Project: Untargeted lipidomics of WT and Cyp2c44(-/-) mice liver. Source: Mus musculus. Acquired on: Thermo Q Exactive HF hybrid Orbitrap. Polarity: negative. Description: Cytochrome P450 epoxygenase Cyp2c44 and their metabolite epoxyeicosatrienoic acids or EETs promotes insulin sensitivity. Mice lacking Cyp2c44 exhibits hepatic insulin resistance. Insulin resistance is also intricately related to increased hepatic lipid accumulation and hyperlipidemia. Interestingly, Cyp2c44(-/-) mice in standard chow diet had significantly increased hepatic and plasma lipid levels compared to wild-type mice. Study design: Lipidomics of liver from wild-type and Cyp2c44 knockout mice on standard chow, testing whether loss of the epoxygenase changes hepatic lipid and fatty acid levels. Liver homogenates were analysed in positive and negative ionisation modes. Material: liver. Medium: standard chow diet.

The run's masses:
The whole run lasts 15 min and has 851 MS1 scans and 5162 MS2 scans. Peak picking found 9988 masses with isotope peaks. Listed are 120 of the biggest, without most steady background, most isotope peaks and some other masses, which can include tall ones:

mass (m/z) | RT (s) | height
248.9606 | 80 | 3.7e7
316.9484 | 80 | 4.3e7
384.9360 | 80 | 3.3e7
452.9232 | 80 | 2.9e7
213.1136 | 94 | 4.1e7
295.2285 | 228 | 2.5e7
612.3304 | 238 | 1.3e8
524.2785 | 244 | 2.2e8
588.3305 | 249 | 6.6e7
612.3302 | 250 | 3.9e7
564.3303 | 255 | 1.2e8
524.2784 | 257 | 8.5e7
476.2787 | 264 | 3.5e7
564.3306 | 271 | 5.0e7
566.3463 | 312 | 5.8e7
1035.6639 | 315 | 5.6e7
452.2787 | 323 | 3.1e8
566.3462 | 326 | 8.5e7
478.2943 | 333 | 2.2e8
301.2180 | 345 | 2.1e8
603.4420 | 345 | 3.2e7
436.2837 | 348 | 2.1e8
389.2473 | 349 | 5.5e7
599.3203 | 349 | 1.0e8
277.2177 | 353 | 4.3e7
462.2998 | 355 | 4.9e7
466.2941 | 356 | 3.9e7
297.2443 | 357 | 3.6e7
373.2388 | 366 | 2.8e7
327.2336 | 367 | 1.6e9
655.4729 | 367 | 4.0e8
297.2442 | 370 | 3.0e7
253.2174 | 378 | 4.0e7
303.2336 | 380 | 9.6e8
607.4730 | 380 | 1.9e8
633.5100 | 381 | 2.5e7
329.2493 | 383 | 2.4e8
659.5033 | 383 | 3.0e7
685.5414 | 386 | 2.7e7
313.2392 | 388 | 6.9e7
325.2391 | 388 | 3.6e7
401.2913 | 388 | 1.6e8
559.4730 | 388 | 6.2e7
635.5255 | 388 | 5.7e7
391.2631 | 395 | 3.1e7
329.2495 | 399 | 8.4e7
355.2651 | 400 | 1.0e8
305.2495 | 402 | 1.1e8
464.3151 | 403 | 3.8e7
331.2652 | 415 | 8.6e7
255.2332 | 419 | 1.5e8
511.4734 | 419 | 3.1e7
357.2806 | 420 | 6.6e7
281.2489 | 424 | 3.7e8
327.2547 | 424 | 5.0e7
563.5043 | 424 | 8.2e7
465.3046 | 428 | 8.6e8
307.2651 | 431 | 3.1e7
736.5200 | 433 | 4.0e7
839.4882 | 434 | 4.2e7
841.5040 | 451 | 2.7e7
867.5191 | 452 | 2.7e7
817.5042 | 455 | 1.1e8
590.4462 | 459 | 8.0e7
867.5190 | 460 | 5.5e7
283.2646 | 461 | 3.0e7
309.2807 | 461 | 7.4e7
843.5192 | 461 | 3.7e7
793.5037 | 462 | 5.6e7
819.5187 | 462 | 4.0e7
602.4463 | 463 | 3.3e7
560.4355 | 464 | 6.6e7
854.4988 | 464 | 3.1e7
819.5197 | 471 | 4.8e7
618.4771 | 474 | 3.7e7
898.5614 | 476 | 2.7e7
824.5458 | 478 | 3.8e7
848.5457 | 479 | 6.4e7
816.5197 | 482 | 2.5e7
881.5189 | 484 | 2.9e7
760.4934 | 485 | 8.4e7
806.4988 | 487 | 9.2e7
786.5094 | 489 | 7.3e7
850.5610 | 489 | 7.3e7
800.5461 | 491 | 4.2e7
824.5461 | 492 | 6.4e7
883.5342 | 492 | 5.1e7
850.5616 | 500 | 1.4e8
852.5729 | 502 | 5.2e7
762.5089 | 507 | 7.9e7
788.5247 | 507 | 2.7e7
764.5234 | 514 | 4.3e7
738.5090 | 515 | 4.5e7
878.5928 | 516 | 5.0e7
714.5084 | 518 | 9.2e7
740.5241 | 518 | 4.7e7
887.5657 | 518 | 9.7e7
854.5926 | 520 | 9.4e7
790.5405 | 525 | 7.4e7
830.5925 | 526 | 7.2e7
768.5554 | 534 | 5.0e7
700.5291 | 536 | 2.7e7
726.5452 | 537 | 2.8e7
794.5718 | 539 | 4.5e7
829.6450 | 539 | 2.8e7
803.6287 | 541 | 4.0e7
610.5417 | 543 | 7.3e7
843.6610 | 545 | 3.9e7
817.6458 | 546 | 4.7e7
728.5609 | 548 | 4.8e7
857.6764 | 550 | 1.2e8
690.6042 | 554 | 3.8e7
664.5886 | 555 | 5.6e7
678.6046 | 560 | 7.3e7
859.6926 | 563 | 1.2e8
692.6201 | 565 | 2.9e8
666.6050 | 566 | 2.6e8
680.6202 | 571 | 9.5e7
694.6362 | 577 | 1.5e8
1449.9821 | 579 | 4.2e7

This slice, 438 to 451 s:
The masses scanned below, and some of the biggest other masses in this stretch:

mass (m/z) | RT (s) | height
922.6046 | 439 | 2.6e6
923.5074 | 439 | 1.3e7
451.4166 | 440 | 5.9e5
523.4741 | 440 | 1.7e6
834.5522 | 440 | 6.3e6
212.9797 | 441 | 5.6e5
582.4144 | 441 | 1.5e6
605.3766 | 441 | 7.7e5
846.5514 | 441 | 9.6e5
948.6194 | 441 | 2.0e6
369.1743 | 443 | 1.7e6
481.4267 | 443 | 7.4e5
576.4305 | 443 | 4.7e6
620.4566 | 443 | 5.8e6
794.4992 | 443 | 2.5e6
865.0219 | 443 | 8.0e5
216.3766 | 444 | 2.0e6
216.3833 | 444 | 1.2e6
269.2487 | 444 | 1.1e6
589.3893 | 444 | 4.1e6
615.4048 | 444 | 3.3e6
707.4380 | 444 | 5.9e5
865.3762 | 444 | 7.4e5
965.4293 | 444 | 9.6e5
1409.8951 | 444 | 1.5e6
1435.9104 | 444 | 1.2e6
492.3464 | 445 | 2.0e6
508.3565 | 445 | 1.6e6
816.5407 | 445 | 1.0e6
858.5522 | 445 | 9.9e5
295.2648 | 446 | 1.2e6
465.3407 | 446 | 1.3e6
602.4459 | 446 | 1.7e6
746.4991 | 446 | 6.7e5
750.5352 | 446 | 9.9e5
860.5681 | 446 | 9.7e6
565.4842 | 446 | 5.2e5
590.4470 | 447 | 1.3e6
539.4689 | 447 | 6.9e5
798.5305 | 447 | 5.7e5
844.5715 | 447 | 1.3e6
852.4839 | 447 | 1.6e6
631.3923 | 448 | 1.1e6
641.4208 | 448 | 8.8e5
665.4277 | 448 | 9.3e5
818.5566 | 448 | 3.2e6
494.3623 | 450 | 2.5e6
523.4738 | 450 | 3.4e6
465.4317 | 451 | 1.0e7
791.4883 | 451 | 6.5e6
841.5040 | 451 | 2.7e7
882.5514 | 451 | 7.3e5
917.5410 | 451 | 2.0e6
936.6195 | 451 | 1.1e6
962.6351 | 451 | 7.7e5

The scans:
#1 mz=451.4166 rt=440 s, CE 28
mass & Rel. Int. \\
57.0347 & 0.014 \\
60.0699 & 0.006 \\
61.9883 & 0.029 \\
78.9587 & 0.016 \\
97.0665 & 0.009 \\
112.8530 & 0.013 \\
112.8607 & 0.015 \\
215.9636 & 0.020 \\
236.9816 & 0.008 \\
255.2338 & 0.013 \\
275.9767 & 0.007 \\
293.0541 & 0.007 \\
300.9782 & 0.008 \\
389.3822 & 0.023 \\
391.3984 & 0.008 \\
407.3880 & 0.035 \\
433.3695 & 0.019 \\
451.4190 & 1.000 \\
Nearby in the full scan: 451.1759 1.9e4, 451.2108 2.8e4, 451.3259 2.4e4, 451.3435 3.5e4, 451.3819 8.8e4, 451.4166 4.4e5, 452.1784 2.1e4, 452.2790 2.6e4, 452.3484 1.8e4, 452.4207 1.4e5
Best ion formula, uncertain: C29H55O3-.

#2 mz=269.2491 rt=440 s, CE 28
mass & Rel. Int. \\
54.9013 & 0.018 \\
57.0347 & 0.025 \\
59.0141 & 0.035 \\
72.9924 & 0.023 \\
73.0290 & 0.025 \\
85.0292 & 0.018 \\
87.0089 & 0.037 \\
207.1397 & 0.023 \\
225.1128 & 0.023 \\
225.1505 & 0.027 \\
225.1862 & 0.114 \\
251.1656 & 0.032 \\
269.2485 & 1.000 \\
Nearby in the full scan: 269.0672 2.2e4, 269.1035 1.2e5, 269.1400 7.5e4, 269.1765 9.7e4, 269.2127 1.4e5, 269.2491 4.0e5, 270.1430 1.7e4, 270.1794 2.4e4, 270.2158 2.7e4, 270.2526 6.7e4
The ion is C17H33O2-. May be an in-source fragment. (p = 0.93)

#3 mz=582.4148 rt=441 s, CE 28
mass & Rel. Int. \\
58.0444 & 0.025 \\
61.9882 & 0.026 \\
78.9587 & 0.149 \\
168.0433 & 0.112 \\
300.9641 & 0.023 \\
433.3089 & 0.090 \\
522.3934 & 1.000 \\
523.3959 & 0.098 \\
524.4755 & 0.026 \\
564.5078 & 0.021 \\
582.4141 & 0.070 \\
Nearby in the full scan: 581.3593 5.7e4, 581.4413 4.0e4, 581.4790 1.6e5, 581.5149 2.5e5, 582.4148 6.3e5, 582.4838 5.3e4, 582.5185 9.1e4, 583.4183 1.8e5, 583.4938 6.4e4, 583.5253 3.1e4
The ion is C29H61NO8P-. (p = 0.99) Likely class: Glycerophospholipids.

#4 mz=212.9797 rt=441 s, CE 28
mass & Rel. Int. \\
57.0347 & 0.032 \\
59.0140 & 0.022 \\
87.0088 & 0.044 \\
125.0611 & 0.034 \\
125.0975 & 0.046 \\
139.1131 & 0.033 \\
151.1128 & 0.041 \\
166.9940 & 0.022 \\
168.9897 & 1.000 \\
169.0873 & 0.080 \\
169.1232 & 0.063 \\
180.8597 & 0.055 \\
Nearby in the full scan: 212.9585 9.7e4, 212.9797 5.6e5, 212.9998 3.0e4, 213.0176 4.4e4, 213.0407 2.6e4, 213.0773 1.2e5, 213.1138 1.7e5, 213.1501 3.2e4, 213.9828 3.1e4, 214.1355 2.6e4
Mass differences fit CO2 to 168.9897. Likely PFBA, O=C(O)C(F)(F)C(F)(F)C(F)(F)F or a close isomer (C4HF7O2, [M-H]-). (p = 0.85). Likely class: Alkyl halides.
Structure candidates for C4HF7O2 [M-H]-, most likely first:
- 49% PFBA, O=C(O)C(F)(F)C(F)(F)C(F)(F)F
- 51% not listed

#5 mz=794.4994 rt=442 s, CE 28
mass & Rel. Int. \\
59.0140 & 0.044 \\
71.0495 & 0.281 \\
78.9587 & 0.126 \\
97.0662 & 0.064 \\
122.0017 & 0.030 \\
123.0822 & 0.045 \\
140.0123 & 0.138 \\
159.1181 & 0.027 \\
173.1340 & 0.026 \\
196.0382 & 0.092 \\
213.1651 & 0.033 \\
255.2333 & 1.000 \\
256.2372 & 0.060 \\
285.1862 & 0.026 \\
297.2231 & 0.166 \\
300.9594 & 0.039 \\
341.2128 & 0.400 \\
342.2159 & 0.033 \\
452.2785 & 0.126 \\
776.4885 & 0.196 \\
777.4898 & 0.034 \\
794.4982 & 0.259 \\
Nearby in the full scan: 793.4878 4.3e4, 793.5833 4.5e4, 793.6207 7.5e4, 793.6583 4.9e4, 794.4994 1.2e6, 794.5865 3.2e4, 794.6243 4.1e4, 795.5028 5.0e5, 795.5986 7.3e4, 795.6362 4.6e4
Mass differences fit H2O to 776.4885. Likely formula C43H74NO10P ([M-H]-, ion C43H73NO10P-). (p = 0.99) Likely class: Glycerophospholipids.

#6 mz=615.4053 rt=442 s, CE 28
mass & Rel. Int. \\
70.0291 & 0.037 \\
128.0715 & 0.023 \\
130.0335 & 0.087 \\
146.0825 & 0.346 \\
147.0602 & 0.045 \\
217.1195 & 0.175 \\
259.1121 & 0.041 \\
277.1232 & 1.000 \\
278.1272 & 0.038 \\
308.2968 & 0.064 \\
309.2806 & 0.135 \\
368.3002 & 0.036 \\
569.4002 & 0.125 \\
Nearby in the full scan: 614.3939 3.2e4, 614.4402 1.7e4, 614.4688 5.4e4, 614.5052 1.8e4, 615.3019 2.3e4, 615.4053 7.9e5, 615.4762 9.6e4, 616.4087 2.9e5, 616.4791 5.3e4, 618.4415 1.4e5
Mass differences fit CH2O2 to 569.4002. Best ion formula, uncertain: C32H59N2O7S-. (p = 0.84)

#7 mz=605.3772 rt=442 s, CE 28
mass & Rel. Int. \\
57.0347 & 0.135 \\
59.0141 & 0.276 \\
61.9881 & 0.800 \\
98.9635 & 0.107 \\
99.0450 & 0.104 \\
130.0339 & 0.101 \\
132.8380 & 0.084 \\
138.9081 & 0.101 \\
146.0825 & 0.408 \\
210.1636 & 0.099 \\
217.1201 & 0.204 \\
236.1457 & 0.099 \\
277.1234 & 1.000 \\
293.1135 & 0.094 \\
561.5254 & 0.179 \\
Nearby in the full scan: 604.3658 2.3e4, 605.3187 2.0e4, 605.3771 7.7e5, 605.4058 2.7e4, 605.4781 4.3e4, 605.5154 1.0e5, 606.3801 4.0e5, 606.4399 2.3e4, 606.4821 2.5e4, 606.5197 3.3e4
Fragments with one fitting formula: 146.0825 C6H12NO3-, 59.0141 C2H3O2-, 57.0347 C3H5O-.

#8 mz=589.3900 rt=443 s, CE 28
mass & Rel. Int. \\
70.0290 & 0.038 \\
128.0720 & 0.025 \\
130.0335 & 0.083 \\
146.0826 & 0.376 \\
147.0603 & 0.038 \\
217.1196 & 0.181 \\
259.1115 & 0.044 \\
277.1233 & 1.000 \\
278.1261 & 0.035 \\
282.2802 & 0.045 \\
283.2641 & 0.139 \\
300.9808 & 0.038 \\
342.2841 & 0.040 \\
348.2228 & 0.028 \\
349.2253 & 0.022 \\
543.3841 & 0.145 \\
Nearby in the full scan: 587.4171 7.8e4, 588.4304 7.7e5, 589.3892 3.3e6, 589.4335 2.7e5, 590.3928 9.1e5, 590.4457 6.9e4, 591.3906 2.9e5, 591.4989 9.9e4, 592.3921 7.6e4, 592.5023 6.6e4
The ion is C30H57N2O7S-. (p = 0.98) Likely class: Fatty Acyls.

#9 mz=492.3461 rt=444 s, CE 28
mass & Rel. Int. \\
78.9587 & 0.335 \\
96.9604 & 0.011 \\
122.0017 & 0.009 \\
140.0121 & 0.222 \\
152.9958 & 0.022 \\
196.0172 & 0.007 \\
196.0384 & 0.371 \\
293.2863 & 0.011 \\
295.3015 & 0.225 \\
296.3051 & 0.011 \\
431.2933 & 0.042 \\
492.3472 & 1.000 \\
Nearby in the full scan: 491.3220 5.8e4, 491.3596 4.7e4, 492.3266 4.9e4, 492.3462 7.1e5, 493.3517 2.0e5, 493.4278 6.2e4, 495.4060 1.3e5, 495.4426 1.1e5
The ion is C25H51NO6P-. (p = 1.00) Likely class: Glycerophospholipids.

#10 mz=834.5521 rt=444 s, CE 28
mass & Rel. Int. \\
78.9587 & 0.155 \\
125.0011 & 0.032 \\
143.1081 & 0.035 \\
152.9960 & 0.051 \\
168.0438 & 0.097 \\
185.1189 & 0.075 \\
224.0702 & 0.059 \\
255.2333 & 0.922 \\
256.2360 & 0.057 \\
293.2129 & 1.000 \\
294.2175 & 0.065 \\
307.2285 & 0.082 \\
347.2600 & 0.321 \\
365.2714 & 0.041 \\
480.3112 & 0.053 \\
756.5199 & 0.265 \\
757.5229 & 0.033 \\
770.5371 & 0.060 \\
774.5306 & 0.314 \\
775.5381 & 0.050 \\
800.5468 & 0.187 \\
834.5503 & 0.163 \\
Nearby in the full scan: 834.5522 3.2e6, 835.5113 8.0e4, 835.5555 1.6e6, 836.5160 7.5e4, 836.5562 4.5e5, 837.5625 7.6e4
[M+HCOO]- of PC 34:2;O2, C42H80NO10P. (p = 0.91)

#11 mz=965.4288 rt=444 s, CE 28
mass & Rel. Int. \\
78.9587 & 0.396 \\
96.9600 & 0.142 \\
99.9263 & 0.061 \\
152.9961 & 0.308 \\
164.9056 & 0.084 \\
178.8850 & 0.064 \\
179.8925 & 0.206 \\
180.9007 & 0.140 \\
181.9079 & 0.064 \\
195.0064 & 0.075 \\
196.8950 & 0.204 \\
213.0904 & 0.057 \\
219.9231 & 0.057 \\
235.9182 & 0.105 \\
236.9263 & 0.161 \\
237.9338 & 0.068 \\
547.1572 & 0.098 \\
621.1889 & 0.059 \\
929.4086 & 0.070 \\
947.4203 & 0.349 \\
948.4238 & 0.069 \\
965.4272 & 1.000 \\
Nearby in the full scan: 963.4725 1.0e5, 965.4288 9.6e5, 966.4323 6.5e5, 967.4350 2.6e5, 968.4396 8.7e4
Mass differences fit H2O to 947.4203, 2 H2O to 929.4086.

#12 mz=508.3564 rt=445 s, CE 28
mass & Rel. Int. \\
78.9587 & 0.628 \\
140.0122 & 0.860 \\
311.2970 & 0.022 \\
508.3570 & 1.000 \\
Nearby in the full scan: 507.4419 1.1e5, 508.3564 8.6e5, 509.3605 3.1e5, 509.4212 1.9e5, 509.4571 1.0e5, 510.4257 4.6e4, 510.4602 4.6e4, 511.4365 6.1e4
Tentatively CC(C)CCCC(C)C1CCC2C3CC=C4CC(OP(=O)(O)OCCN)CCC4(C)C3CCC12C (C29H52NO4P, [M-H]-). A better scan would help confirm this. (p = 0.53).
Structure candidates for C29H52NO4P [M-H]-, most likely first:
- 53% CC(C)CCCC(C)C1CCC2C3CC=C4CC(OP(=O)(O)OCCN)CCC4(C)C3CCC12C
- 47% not listed

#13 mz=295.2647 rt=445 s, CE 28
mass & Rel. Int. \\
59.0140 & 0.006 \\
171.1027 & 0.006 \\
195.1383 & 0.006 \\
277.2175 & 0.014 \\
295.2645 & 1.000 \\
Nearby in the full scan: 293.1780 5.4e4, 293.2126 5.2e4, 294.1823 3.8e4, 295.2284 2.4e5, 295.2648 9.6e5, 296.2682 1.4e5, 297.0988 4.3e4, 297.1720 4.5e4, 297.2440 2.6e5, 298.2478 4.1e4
Best ion formula, uncertain: C19H35O2-.

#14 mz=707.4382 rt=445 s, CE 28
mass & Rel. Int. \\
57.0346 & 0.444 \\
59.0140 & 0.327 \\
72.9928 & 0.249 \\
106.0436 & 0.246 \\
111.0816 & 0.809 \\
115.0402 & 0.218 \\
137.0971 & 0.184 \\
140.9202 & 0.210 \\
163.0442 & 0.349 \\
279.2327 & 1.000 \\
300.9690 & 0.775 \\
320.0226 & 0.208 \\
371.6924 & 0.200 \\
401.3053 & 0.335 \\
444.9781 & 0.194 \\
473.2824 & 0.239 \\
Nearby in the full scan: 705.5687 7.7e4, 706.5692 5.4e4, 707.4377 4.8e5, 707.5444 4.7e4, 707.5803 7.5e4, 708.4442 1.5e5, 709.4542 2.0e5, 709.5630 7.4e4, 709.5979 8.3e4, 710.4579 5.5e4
Fragments with one fitting formula: 115.0402 C5H7O3-, 111.0816 C7H11O-, 72.9928 C2HO3-, 59.0140 C2H3O2-, 57.0346 C3H5O-.

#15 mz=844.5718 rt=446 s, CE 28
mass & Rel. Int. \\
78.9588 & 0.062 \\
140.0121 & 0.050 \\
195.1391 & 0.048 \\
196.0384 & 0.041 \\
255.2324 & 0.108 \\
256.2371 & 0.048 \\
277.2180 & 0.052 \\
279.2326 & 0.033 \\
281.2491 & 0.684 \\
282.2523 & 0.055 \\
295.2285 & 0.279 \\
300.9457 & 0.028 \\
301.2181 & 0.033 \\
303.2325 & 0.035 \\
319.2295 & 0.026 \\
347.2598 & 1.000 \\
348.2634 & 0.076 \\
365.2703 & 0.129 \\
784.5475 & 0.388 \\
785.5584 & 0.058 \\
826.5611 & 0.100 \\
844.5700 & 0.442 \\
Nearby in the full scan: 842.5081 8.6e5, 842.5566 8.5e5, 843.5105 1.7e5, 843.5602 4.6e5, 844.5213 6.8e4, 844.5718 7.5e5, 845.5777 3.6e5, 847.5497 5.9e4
Likely the lipid PC 36:3;O (C44H82NO9P, [M+HCOO]-). (p = 0.82)

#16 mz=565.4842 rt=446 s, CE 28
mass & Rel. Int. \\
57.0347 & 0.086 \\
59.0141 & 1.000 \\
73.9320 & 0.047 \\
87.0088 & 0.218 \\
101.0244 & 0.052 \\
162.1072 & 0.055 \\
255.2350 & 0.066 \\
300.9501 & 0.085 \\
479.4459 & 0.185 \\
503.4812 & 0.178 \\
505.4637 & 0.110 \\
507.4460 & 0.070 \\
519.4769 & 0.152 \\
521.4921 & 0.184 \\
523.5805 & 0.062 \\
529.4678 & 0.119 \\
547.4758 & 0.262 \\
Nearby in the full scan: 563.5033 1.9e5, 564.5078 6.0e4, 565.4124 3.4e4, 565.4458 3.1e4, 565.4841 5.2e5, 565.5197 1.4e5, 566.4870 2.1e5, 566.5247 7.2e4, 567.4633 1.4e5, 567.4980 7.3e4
The ion is C35H65O5-. (p = 0.99) Likely class: Fatty Acyls.

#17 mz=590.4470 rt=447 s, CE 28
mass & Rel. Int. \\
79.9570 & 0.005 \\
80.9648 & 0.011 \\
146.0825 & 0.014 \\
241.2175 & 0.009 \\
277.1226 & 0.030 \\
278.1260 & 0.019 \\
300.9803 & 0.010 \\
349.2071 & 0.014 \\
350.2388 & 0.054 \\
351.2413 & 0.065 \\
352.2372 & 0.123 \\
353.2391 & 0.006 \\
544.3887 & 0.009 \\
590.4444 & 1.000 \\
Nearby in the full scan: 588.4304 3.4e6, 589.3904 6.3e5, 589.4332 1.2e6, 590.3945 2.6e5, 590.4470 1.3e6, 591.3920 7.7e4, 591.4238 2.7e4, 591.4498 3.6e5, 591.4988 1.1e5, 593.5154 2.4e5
Best ion formula, uncertain: C32H64NO6S-.

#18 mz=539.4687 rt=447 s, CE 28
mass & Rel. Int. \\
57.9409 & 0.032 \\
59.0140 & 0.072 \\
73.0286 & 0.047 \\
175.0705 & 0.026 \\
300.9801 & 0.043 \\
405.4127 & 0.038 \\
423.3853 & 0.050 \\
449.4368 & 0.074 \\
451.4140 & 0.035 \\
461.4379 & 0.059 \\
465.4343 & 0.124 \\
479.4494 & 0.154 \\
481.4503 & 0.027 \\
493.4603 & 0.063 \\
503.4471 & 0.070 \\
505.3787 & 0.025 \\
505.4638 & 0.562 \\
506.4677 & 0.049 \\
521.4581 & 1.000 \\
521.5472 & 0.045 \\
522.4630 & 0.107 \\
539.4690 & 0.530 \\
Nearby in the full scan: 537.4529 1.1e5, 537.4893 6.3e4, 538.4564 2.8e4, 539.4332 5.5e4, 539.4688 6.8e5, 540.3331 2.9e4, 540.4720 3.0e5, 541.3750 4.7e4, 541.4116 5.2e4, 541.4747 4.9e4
The ion is C33H63O5-. (p = 0.98)

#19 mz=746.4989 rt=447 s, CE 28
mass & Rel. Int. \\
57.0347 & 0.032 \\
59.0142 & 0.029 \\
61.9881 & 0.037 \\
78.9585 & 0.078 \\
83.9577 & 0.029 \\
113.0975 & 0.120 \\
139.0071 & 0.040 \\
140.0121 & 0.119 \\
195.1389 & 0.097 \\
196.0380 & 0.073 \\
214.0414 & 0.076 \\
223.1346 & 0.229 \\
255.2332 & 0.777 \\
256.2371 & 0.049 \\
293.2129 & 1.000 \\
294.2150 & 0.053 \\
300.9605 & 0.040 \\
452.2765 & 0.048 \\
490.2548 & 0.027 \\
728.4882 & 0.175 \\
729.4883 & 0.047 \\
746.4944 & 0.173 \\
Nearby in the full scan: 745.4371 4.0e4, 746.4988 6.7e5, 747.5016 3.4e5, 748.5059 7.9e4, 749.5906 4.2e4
[M-H]- of PE 34:2;O2, C39H74NO10P. (p = 0.96)

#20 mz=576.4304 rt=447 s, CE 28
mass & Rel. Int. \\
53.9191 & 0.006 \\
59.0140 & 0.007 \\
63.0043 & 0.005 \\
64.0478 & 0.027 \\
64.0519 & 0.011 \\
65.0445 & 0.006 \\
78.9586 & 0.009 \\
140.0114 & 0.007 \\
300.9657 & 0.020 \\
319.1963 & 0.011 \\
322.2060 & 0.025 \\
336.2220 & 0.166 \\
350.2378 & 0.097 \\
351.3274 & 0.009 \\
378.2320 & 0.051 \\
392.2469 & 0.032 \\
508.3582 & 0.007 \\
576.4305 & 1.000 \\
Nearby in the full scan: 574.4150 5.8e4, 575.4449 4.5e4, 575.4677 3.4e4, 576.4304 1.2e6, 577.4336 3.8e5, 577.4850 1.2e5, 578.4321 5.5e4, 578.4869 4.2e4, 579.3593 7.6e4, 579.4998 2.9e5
Best ion formula, uncertain: C31H62NO6S-. (p = 0.51)

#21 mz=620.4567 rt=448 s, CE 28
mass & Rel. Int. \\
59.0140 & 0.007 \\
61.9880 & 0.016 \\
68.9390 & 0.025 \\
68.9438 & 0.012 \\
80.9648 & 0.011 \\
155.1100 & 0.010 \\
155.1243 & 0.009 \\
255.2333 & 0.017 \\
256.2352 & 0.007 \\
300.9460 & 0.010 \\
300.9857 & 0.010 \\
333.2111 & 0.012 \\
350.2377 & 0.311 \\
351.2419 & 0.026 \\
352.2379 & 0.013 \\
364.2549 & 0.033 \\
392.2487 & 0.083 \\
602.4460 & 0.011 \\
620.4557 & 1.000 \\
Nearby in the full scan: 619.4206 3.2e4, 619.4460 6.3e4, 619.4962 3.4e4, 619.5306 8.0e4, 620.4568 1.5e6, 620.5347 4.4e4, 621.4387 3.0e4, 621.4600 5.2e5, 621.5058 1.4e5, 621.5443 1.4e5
Formula candidates: C33H68NO5P2-, score 0.15.

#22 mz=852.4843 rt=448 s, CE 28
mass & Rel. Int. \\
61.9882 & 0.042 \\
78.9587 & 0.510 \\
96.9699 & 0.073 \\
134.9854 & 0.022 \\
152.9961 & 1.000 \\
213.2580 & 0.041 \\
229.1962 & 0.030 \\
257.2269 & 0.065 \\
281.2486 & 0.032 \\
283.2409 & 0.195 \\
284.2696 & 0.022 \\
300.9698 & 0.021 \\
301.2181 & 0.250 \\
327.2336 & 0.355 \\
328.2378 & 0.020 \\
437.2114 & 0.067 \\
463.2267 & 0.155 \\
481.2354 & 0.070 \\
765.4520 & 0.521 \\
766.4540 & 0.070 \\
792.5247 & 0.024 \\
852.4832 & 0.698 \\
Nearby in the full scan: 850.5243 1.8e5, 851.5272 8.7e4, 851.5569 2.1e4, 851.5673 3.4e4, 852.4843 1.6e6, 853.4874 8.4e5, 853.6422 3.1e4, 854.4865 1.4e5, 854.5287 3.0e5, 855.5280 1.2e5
Level 3: PS 20:5_22:6 | C48H72NO10P | [M-H]-. Double-bond positions are not determined.

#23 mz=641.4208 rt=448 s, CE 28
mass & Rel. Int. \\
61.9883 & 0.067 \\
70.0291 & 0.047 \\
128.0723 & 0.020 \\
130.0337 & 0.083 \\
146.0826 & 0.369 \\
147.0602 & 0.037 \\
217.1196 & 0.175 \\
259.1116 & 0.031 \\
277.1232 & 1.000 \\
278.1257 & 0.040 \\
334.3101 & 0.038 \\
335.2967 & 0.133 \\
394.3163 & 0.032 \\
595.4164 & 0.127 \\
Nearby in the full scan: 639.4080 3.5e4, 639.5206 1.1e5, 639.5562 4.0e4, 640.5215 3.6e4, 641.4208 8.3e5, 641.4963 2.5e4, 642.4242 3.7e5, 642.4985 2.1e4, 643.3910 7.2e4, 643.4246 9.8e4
Mass differences fit CH2O2 to 595.4164. Fragments with one fitting formula: 146.0826 C6H12NO3-.

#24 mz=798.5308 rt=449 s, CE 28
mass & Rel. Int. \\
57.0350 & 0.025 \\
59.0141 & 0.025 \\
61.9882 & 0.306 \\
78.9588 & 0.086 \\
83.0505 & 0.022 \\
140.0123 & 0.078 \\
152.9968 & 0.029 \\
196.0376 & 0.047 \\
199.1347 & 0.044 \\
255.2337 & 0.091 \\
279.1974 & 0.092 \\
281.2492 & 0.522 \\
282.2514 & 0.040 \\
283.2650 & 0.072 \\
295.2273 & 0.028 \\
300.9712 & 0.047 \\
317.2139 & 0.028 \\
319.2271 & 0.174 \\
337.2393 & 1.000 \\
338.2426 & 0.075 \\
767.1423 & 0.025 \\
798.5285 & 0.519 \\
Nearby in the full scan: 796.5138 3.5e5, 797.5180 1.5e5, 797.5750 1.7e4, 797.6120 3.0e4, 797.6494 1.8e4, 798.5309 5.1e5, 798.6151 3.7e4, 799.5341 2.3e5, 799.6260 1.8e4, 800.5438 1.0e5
The ion is C43H77NO10P-. (p = 0.94) Likely class: Glycerophospholipids.

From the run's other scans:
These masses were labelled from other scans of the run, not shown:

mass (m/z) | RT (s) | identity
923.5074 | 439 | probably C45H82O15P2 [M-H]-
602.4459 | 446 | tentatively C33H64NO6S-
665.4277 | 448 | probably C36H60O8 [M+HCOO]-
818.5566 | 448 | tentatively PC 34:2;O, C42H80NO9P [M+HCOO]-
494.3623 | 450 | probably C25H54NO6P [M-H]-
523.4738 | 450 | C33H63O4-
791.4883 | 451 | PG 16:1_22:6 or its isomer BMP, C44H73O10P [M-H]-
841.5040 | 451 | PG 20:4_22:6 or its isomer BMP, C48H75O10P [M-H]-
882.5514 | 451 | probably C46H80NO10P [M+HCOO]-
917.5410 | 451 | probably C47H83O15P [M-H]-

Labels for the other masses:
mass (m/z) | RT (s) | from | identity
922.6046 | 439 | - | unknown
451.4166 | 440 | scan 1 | tentatively C29H55O3-
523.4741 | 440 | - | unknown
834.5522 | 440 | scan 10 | PC 34:2;O2, C42H80NO10P [M+HCOO]-
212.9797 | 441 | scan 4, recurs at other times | likely PFBA or an isomer, C4HF7O2 [M-H]-, usually a lab contaminant (perhaps background, or a peak's tail)
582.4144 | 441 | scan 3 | C29H61NO8P-
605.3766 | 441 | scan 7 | unknown
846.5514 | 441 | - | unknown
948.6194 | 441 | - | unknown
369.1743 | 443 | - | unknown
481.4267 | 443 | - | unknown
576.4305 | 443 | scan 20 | tentatively C31H62NO6S-
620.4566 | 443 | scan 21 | unknown
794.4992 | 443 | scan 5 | probably C43H74NO10P [M-H]-
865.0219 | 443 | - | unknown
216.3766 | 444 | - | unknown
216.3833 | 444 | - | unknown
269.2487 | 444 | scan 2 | C17H33O2-
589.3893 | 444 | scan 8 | C30H57N2O7S-
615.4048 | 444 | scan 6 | tentatively C32H59N2O7S-
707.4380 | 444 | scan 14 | unknown
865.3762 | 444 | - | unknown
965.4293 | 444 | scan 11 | unknown
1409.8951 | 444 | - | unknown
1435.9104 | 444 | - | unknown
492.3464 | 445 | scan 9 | C25H51NO6P-
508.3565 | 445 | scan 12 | tentatively CC(C)CCCC(C)C1CCC2C3CC=C4CC(OP(=O)(O)OCCN)CCC4(C)C3CCC12C, C29H52NO4P [M-H]-
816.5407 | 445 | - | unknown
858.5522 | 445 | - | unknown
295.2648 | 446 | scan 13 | tentatively C19H35O2-
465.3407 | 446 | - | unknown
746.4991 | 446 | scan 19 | PE 34:2;O2, C39H74NO10P [M-H]-
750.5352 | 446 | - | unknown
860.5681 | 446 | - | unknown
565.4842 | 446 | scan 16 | C35H65O5-
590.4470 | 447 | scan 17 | tentatively C32H64NO6S-
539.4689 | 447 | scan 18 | C33H63O5-
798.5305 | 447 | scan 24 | C43H77NO10P-
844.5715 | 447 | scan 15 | likely PC 36:3;O, C44H82NO9P [M+HCOO]-
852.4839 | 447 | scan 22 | PS 20:5_22:6, C48H72NO10P [M-H]-
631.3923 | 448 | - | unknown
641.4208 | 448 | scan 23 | unknown
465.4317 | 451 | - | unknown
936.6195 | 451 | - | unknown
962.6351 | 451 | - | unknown